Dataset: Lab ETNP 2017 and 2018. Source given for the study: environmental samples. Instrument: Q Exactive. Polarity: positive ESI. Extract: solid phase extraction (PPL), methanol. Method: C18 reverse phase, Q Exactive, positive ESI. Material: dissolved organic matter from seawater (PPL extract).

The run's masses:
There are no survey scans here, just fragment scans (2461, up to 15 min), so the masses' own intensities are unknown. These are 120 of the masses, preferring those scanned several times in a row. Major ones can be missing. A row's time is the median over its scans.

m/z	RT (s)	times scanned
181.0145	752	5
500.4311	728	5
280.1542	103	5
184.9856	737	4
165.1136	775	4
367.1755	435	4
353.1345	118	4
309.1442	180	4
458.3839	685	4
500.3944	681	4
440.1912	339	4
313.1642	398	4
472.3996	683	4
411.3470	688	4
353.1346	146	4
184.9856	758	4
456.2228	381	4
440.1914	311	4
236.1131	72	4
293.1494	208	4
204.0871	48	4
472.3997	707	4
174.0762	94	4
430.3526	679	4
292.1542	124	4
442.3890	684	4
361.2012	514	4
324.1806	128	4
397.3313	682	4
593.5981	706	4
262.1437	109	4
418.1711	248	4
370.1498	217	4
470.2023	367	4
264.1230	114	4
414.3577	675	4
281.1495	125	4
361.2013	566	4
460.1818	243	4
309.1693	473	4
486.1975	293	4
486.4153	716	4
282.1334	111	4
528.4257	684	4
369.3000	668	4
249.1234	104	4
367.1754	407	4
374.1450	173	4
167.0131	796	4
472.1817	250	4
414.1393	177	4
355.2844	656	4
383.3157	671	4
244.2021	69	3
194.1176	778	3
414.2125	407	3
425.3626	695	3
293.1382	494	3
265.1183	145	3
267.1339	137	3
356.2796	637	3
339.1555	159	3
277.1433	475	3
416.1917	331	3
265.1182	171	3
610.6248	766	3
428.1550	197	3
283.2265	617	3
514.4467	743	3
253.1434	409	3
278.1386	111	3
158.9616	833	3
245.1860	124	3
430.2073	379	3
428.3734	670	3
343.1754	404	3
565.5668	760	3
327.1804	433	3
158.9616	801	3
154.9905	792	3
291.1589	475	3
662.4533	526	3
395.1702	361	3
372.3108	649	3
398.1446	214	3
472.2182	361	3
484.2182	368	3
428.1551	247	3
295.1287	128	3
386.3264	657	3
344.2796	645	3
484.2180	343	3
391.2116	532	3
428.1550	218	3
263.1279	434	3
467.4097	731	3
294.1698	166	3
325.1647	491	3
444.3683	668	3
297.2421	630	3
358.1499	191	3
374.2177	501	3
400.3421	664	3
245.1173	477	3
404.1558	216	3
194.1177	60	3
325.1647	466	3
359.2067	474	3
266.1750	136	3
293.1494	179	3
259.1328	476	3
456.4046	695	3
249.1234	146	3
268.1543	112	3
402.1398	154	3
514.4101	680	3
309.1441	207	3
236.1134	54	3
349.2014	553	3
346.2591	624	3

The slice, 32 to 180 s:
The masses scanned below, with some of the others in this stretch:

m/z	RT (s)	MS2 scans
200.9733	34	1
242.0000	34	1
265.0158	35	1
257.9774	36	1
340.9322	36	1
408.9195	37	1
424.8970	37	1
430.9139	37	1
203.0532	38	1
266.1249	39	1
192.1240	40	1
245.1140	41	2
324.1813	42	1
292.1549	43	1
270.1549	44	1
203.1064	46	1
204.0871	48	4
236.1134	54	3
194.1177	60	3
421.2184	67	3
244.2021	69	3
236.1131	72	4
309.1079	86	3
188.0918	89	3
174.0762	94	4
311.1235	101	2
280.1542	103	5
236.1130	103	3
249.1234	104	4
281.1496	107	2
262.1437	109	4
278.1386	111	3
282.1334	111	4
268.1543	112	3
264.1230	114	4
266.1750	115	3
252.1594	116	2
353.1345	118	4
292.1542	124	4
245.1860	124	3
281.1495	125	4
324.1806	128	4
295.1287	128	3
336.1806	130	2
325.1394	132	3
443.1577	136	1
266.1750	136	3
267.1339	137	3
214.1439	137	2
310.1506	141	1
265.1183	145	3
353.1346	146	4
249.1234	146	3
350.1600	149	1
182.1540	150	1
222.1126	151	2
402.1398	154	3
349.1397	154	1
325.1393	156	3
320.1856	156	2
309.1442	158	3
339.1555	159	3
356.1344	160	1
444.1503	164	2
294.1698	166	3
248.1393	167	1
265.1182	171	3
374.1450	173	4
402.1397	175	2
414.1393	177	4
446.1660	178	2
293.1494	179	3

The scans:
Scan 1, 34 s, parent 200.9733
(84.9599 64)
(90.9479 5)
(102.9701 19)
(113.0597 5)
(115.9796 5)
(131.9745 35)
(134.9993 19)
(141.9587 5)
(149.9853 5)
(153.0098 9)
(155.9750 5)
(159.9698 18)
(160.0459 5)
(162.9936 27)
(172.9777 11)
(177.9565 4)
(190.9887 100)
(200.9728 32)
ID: Probably not a sample metabolite as such: calcium adduct ion, CaC8H3NO3+. Estimated probability 0.93.

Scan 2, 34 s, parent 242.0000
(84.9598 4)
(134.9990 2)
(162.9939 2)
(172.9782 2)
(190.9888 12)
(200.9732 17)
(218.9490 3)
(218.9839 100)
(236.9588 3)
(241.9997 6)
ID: Reads as inorganic or metal-containing ion. Estimated probability 0.80.

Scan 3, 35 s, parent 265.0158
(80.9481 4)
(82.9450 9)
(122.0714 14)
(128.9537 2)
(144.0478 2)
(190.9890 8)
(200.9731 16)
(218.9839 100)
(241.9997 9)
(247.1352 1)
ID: Reads as metal adduct ion. Estimated probability 0.66.

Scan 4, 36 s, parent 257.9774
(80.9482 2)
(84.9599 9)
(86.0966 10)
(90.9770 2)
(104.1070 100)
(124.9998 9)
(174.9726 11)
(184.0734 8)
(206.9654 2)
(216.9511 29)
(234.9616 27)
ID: Reads as inorganic or metal-containing ion. A better scan would help confirm this. Estimated probability 0.78.

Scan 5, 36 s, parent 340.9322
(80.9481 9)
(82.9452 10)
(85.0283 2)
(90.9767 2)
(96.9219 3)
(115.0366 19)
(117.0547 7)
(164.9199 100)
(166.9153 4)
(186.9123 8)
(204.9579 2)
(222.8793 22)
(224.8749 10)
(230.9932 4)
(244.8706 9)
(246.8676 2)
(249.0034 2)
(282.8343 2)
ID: Reads as inorganic or metal-containing ion. A better scan would help confirm this. Estimated probability 0.78.

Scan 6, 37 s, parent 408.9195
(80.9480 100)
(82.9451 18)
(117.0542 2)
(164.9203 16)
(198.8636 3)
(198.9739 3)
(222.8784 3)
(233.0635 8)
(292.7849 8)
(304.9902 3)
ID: Reads as inorganic or metal-containing ion. Estimated probability 0.80.

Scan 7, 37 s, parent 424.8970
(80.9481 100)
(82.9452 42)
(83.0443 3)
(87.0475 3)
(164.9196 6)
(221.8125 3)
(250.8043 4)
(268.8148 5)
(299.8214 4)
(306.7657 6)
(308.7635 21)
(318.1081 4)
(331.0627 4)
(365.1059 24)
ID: Reads as inorganic or metal-containing ion. Estimated probability 0.80.

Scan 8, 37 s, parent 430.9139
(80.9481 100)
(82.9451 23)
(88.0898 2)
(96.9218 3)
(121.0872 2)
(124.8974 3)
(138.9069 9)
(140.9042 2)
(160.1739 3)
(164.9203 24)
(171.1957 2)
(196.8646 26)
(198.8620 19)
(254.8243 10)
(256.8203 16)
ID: Reads as salt cluster ion. Estimated probability 0.80.

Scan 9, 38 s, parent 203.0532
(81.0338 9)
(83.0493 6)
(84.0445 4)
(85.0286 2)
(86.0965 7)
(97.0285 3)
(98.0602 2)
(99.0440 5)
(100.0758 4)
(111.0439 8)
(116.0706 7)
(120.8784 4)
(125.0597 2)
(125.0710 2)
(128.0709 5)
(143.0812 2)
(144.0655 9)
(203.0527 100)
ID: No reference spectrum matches. No confident formula. Small ions: 125.0597 C7H9O2+, 111.0439 C6H7O2+, 99.0440 C5H7O2+, 98.0602 C5H8NO+, 97.0285 C5H5O2+, 84.0445 C4H6NO+, 83.0493 C5H7O+. Possible markers: 84.0445 (glutamate or glutamine fragment).

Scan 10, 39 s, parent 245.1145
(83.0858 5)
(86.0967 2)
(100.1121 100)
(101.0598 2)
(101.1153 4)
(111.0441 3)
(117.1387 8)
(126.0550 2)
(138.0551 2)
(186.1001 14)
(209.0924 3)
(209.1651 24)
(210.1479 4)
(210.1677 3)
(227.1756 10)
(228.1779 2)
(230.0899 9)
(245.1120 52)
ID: Likely Palythine, COC1=C(NCC(=O)O)CC(O)(CO)CC1=N (C10H16N2O5, [M+H]+). Estimated probability 0.72.
Assigned peaks:
- 83.0858 = C6H11+ (C4H6N2O5 lost)
- 100.1121 = C6H14N+ (C4H3NO5 lost)
- 245.1120 = C10H17N2O5+ (precursor)
Possible structures for C10H16N2O5 [M+H]+ (probability):
- Palythine, COC1=C(NCC(=O)O)CC(O)(CO)CC1=N, p=0.72
- something else, p=0.28

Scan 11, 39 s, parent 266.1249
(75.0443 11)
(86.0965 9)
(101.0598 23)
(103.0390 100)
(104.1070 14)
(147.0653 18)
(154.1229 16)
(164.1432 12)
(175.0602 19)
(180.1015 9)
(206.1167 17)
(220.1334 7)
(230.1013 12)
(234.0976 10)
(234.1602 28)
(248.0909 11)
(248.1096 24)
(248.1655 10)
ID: Tentative composition C10H20NO7+. A better scan would help confirm this. Estimated probability 0.53.
Assigned peaks:
- 75.0443 = C3H7O2+ (C7H13NO5 lost)
- 86.0965 = C5H12N+ (C5H8O7 lost)
- 101.0598 = C5H9O2+ (C5H11NO5 lost)
- 103.0390 = C4H7O3+ (C6H13NO4 lost)
- 104.1070 = C5H14NO+ (C5H6O6 lost)
- 147.0653 = C6H11O4+ (C4H9NO3 lost)
- 154.1229 = C9H16NO+ (CH4O6 lost)
- 175.0602 = C7H11O5+ (C3H9NO2 lost)
- 234.0976 = C9H16NO6+ (CH4O lost)

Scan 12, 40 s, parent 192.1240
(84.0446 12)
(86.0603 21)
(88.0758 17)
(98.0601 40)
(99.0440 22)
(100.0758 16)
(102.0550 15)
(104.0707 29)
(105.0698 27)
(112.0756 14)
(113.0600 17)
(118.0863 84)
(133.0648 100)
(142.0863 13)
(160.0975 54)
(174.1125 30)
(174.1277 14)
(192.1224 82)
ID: C8H18NO4+; most likely C8H17NO4 as [M+H]+. No structure assigned. Estimated probability 0.90.
Assigned peaks:
- 84.0446 = C4H6NO+
- 86.0603 = C4H8NO+ (C4H10O3 lost)
- 88.0758 = C4H10NO+ (C4H8O3 lost)
- 98.0601 = C5H8NO+
- 99.0440 = C5H7O2+
- 100.0758 = C5H10NO+ (C3H8O3 lost)
- 102.0550 = C4H8NO2+ (C4H10O2 lost)
- 104.0707 = C4H10NO2+ (C4H8O2 lost)
- 112.0756 = C6H10NO+
- 113.0600 = C6H9O2+
- 118.0863 = C5H12NO2+ (C3H6O2 lost)
- 142.0863 = C7H12NO2+
- 160.0975 = C7H14NO3+ (CH4O lost)
- 174.1125 = C8H16NO3+ (H2O lost)
- 192.1224 = C8H18NO4+ (precursor)

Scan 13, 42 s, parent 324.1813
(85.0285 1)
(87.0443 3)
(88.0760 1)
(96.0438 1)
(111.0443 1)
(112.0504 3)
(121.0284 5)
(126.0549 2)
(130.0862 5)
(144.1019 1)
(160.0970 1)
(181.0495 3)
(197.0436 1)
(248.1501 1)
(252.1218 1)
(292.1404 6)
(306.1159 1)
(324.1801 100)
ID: C17H26NO5+; most likely C17H25NO5 as [M+H]+. No structure assigned. A better scan would help confirm this. Estimated probability 0.71.
Assigned peaks:
- 85.0285 = C4H5O2+
- 87.0443 = C4H7O2+
- 88.0760 = C4H10NO+
- 96.0438 = C5H6NO+
- 111.0443 = C6H7O2+
- 121.0284 = C7H5O2+
- 126.0549 = C6H8NO2+ (C11H18O3 lost)
- 130.0862 = C6H12NO2+ (C11H14O3 lost)
- 144.1019 = C7H14NO2+ (C10H12O3 lost)
- 160.0970 = C7H14NO3+ (C10H12O2 lost)
- 181.0495 = C9H9O4+ (C8H17NO lost)
- 197.0436 = C9H9O5+ (C8H17N lost)
- 248.1501 = C11H22NO5+ (C6H4 lost)
- 324.1801 = C17H26NO5+ (precursor)

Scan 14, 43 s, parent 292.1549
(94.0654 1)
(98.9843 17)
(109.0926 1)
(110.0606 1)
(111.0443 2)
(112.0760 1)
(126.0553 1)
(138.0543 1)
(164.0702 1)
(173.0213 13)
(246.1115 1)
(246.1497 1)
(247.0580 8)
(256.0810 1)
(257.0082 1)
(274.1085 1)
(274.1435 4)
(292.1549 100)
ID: Tentative composition C16H22NO4+.

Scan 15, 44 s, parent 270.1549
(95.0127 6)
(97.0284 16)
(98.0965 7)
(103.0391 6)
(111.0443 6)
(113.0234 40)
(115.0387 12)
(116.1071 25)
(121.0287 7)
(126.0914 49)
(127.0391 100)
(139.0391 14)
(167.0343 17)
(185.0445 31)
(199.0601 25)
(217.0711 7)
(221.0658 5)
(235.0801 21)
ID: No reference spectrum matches. No confident formula. Small ions: 116.1071 C6H14NO+.

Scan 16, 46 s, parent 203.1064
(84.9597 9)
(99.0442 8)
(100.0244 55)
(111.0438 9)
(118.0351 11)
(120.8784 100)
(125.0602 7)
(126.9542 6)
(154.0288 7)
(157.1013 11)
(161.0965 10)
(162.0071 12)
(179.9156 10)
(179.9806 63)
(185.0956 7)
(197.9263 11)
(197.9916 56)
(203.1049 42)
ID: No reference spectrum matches. No confident formula. Precursor loses C2H2O to 161.0965, CH2O2 to 157.1013. Small ions: 157.1013 C12H13+, 125.0602 C7H9O2+, 111.0438 C6H7O2+, 99.0442 C5H7O2+.

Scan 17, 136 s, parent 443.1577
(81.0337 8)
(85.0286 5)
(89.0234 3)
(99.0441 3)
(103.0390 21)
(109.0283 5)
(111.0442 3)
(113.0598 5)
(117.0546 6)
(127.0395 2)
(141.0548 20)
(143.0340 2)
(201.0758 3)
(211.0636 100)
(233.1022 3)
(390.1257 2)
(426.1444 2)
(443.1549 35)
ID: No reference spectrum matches. Tentative formulas, best first: C20H28ClN2O7+ 0.09. Small ions: 141.0548 C7H9O3+, 117.0546 C5H9O3+, 113.0598 C6H9O2+, 109.0283 C6H5O2+, 103.0390 C4H7O3+, 85.0286 C4H5O2+, 81.0337 C5H5O+.

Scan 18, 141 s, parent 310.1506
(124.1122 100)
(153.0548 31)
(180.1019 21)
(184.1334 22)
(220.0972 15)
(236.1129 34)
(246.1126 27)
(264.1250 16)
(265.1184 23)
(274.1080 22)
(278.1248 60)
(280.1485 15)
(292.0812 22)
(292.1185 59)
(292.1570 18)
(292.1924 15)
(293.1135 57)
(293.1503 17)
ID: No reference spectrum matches. No confident formula. Precursor loses CH4O to 278.1248.

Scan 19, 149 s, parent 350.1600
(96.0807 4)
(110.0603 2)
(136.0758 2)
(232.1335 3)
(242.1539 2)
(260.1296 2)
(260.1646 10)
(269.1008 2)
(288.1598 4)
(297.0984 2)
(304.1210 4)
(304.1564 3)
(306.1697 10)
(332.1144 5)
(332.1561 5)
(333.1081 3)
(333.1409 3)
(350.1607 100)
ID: Tentative composition C18H24NO6+. Estimated probability 0.84.
Assigned peaks:
- 96.0807 = C6H10N+
- 110.0603 = C6H8NO+
- 136.0758 = C8H10NO+
- 232.1335 = C14H18NO2+ (C4H6O4 lost)
- 242.1539 = C16H20NO+ (C2H4O5 lost)
- 260.1646 = C16H22NO2+ (C2H2O4 lost)
- 288.1598 = C17H22NO3+ (CH2O3 lost)
- 306.1697 = C17H24NO4+ (CO2 lost)
- 350.1607 = C18H24NO6+ (precursor)

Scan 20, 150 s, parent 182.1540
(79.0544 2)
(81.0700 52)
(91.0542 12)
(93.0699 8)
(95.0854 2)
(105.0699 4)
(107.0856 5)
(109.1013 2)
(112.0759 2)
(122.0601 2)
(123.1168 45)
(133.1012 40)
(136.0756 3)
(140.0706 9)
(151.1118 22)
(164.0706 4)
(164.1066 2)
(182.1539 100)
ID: Ion formula C11H20NO+; adduct and structure open. Estimated probability 1.00.
Assigned peaks:
- 79.0544 = C6H7+ (C5H13NO lost)
- 81.0700 = C6H9+ (C5H11NO lost)
- 91.0542 = C7H7+
- 93.0699 = C7H9+ (C4H11NO lost)
- 105.0699 = C8H9+
- 107.0856 = C8H11+ (C3H9NO lost)
- 109.1013 = C8H13+ (C3H7NO lost)
- 123.1168 = C9H15+ (C2H5NO lost)
- 133.1012 = C10H13+
- 151.1118 = C10H15O+ (CH5N lost)
- 182.1539 = C11H20NO+ (precursor)

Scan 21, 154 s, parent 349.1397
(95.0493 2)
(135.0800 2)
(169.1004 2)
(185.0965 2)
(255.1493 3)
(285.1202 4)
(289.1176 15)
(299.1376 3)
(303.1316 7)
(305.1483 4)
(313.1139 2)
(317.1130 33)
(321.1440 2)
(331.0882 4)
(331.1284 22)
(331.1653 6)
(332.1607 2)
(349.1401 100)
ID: C17H21N2O6+; most likely C17H20N2O6 as [M+H]+. No structure assigned. Estimated probability 0.84.
Assigned peaks:
- 95.0493 = C6H7O+
- 135.0800 = C9H11O+
- 169.1004 = C13H13+ (C4H8N2O6 lost)
- 185.0965 = C13H13O+ (C4H8N2O5 lost)
- 285.1202 = C13H19NO6+•
- 289.1176 = C15H17N2O4+ (C2H4O2 lost)
- 305.1483 = C16H21N2O4+ (CO2 lost)
- 317.1130 = C16H17N2O5+ (CH4O lost)
- 321.1440 = C16H21N2O5+ (CO lost)
- 331.1284 = C17H19N2O5+ (H2O lost)
- 349.1401 = C17H21N2O6+ (precursor)

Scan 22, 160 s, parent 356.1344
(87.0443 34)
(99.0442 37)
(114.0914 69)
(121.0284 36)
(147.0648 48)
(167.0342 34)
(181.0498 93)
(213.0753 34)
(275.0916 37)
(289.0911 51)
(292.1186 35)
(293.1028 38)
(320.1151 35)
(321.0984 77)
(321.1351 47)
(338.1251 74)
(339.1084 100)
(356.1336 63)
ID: Ion formula C16H22NO8+; adduct and structure open. Estimated probability 0.96.
Assigned peaks:
- 87.0443 = C4H7O2+
- 99.0442 = C5H7O2+
- 114.0914 = C6H12NO+
- 121.0284 = C7H5O2+
- 147.0648 = C6H11O4+
- 167.0342 = C8H7O4+ (C8H15NO4 lost)
- 181.0498 = C9H9O4+ (C7H13NO4 lost)
- 213.0753 = C10H13O5+ (C6H9NO3 lost)
- 275.0916 = C15H15O5+
- 289.0911 = C12H17O8+ (C4H5N lost)
- 292.1186 = C15H18NO5+ (CH2O2 + H2O lost)
- 293.1028 = C15H17O6+ (CH5NO2 lost)
- 339.1084 = C16H19O8+ (NH3 lost)
- 356.1336 = C16H22NO8+ (precursor)

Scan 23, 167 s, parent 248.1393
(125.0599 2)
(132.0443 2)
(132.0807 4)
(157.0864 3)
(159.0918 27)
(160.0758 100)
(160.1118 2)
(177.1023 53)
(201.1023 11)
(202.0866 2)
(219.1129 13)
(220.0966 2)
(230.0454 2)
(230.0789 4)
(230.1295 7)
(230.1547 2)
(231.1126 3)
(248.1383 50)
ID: Tentatively 3-amino-N-[2-(5-hydroxy-1H-indol-3-yl)ethyl]propanamide, NCCC(=O)NCCc1c[nH]c2ccc(O)cc12 (C13H17N3O2, [M+H]+). Estimated probability 0.69. Class: Indoles and derivatives.
Assigned peaks:
- 132.0807 = C9H10N+ (C4H8N2O2 lost)
- 159.0918 = C10H11N2+ (C3H7NO2 lost)
- 160.0758 = C10H10NO+ (C3H8N2O lost)
- 177.1023 = C10H13N2O+ (C3H5NO lost)
- 201.1023 = C12H13N2O+ (CH5NO lost)
- 219.1129 = C12H15N2O2+ (CH3N lost)
- 230.1295 = C13H16N3O+ (H2O lost)
- 248.1383 = C13H18N3O2+ (precursor)
Possible structures for C13H17N3O2 [M+H]+ (probability):
- 3-amino-N-[2-(5-hydroxy-1H-indol-3-yl)ethyl]propanamide, NCCC(=O)NCCc1c[nH]c2ccc(O)cc12, p=0.69
- something else, p=0.31

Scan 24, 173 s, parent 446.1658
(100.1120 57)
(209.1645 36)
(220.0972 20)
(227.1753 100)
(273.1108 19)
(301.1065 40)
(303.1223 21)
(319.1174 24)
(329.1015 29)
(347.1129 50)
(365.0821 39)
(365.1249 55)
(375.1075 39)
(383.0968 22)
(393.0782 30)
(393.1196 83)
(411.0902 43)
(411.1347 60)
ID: Ion formula C19H28NO11+; adduct and structure open. Estimated probability 0.99.
Assigned peaks:
- 220.0972 = C12H14NO3+
- 301.1065 = C17H17O5+
- 303.1223 = C17H19O5+
- 319.1174 = C17H19O6+
- 329.1015 = C18H17O6+
- 347.1129 = C18H19O7+
- 375.1075 = C19H19O8+
- 383.0968 = C17H19O10+
- 393.1196 = C19H21O9+ (2 H2O + NH3 lost)

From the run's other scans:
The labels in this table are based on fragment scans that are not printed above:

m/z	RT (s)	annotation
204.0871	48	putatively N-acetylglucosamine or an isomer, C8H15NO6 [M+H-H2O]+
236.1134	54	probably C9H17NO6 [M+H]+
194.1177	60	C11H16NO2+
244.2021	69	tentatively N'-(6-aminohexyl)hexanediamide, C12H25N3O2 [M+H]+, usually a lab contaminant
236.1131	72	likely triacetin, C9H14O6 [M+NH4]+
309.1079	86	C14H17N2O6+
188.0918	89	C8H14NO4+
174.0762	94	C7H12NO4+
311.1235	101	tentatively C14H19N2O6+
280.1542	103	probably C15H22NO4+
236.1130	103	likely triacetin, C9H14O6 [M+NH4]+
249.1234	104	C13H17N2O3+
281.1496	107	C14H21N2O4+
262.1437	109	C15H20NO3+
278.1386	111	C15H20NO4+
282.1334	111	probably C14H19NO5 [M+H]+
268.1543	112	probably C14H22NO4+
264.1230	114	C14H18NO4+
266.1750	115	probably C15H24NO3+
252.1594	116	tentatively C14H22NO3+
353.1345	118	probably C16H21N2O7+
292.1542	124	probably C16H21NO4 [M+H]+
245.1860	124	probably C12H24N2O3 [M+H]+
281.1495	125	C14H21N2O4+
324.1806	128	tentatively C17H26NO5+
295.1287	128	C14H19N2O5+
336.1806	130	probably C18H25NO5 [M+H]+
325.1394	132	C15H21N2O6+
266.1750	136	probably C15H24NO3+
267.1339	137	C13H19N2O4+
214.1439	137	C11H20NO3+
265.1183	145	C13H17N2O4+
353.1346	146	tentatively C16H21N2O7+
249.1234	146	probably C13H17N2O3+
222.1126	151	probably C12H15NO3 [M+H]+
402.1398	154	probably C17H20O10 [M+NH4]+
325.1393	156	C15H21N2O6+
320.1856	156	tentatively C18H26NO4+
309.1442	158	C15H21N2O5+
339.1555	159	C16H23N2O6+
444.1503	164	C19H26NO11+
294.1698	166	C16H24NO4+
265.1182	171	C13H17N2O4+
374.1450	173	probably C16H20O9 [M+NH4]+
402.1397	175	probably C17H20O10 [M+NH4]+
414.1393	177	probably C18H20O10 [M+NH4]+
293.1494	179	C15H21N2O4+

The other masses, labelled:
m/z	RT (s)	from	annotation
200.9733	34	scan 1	probably a calcium adduct ion
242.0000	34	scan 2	probably an inorganic or metal-containing ion
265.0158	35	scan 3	probably a metal adduct ion
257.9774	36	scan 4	probably an inorganic or metal-containing ion
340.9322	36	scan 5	probably an inorganic or metal-containing ion
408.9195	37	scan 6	probably an inorganic or metal-containing ion
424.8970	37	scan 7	probably an inorganic or metal-containing ion
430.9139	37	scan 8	probably a salt cluster ion
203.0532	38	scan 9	unknown
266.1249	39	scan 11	tentatively C10H20NO7+
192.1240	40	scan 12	probably C8H17NO4 [M+H]+
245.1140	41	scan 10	likely Palythine, C10H16N2O5 [M+H]+
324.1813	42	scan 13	probably C17H25NO5 [M+H]+
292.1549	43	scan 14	tentatively C16H22NO4+
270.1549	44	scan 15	unknown
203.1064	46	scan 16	unknown
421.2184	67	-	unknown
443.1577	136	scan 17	unknown
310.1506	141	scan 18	unknown
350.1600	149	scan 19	tentatively C18H24NO6+
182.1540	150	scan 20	C11H20NO+
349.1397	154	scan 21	probably C17H20N2O6 [M+H]+
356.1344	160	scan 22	C16H22NO8+
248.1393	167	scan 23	tentatively 3-amino-N-[2-(5-hydroxy-1H-indol-3-yl)ethyl]propanamide, C13H17N3O2 [M+H]+
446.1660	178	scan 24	C19H28NO11+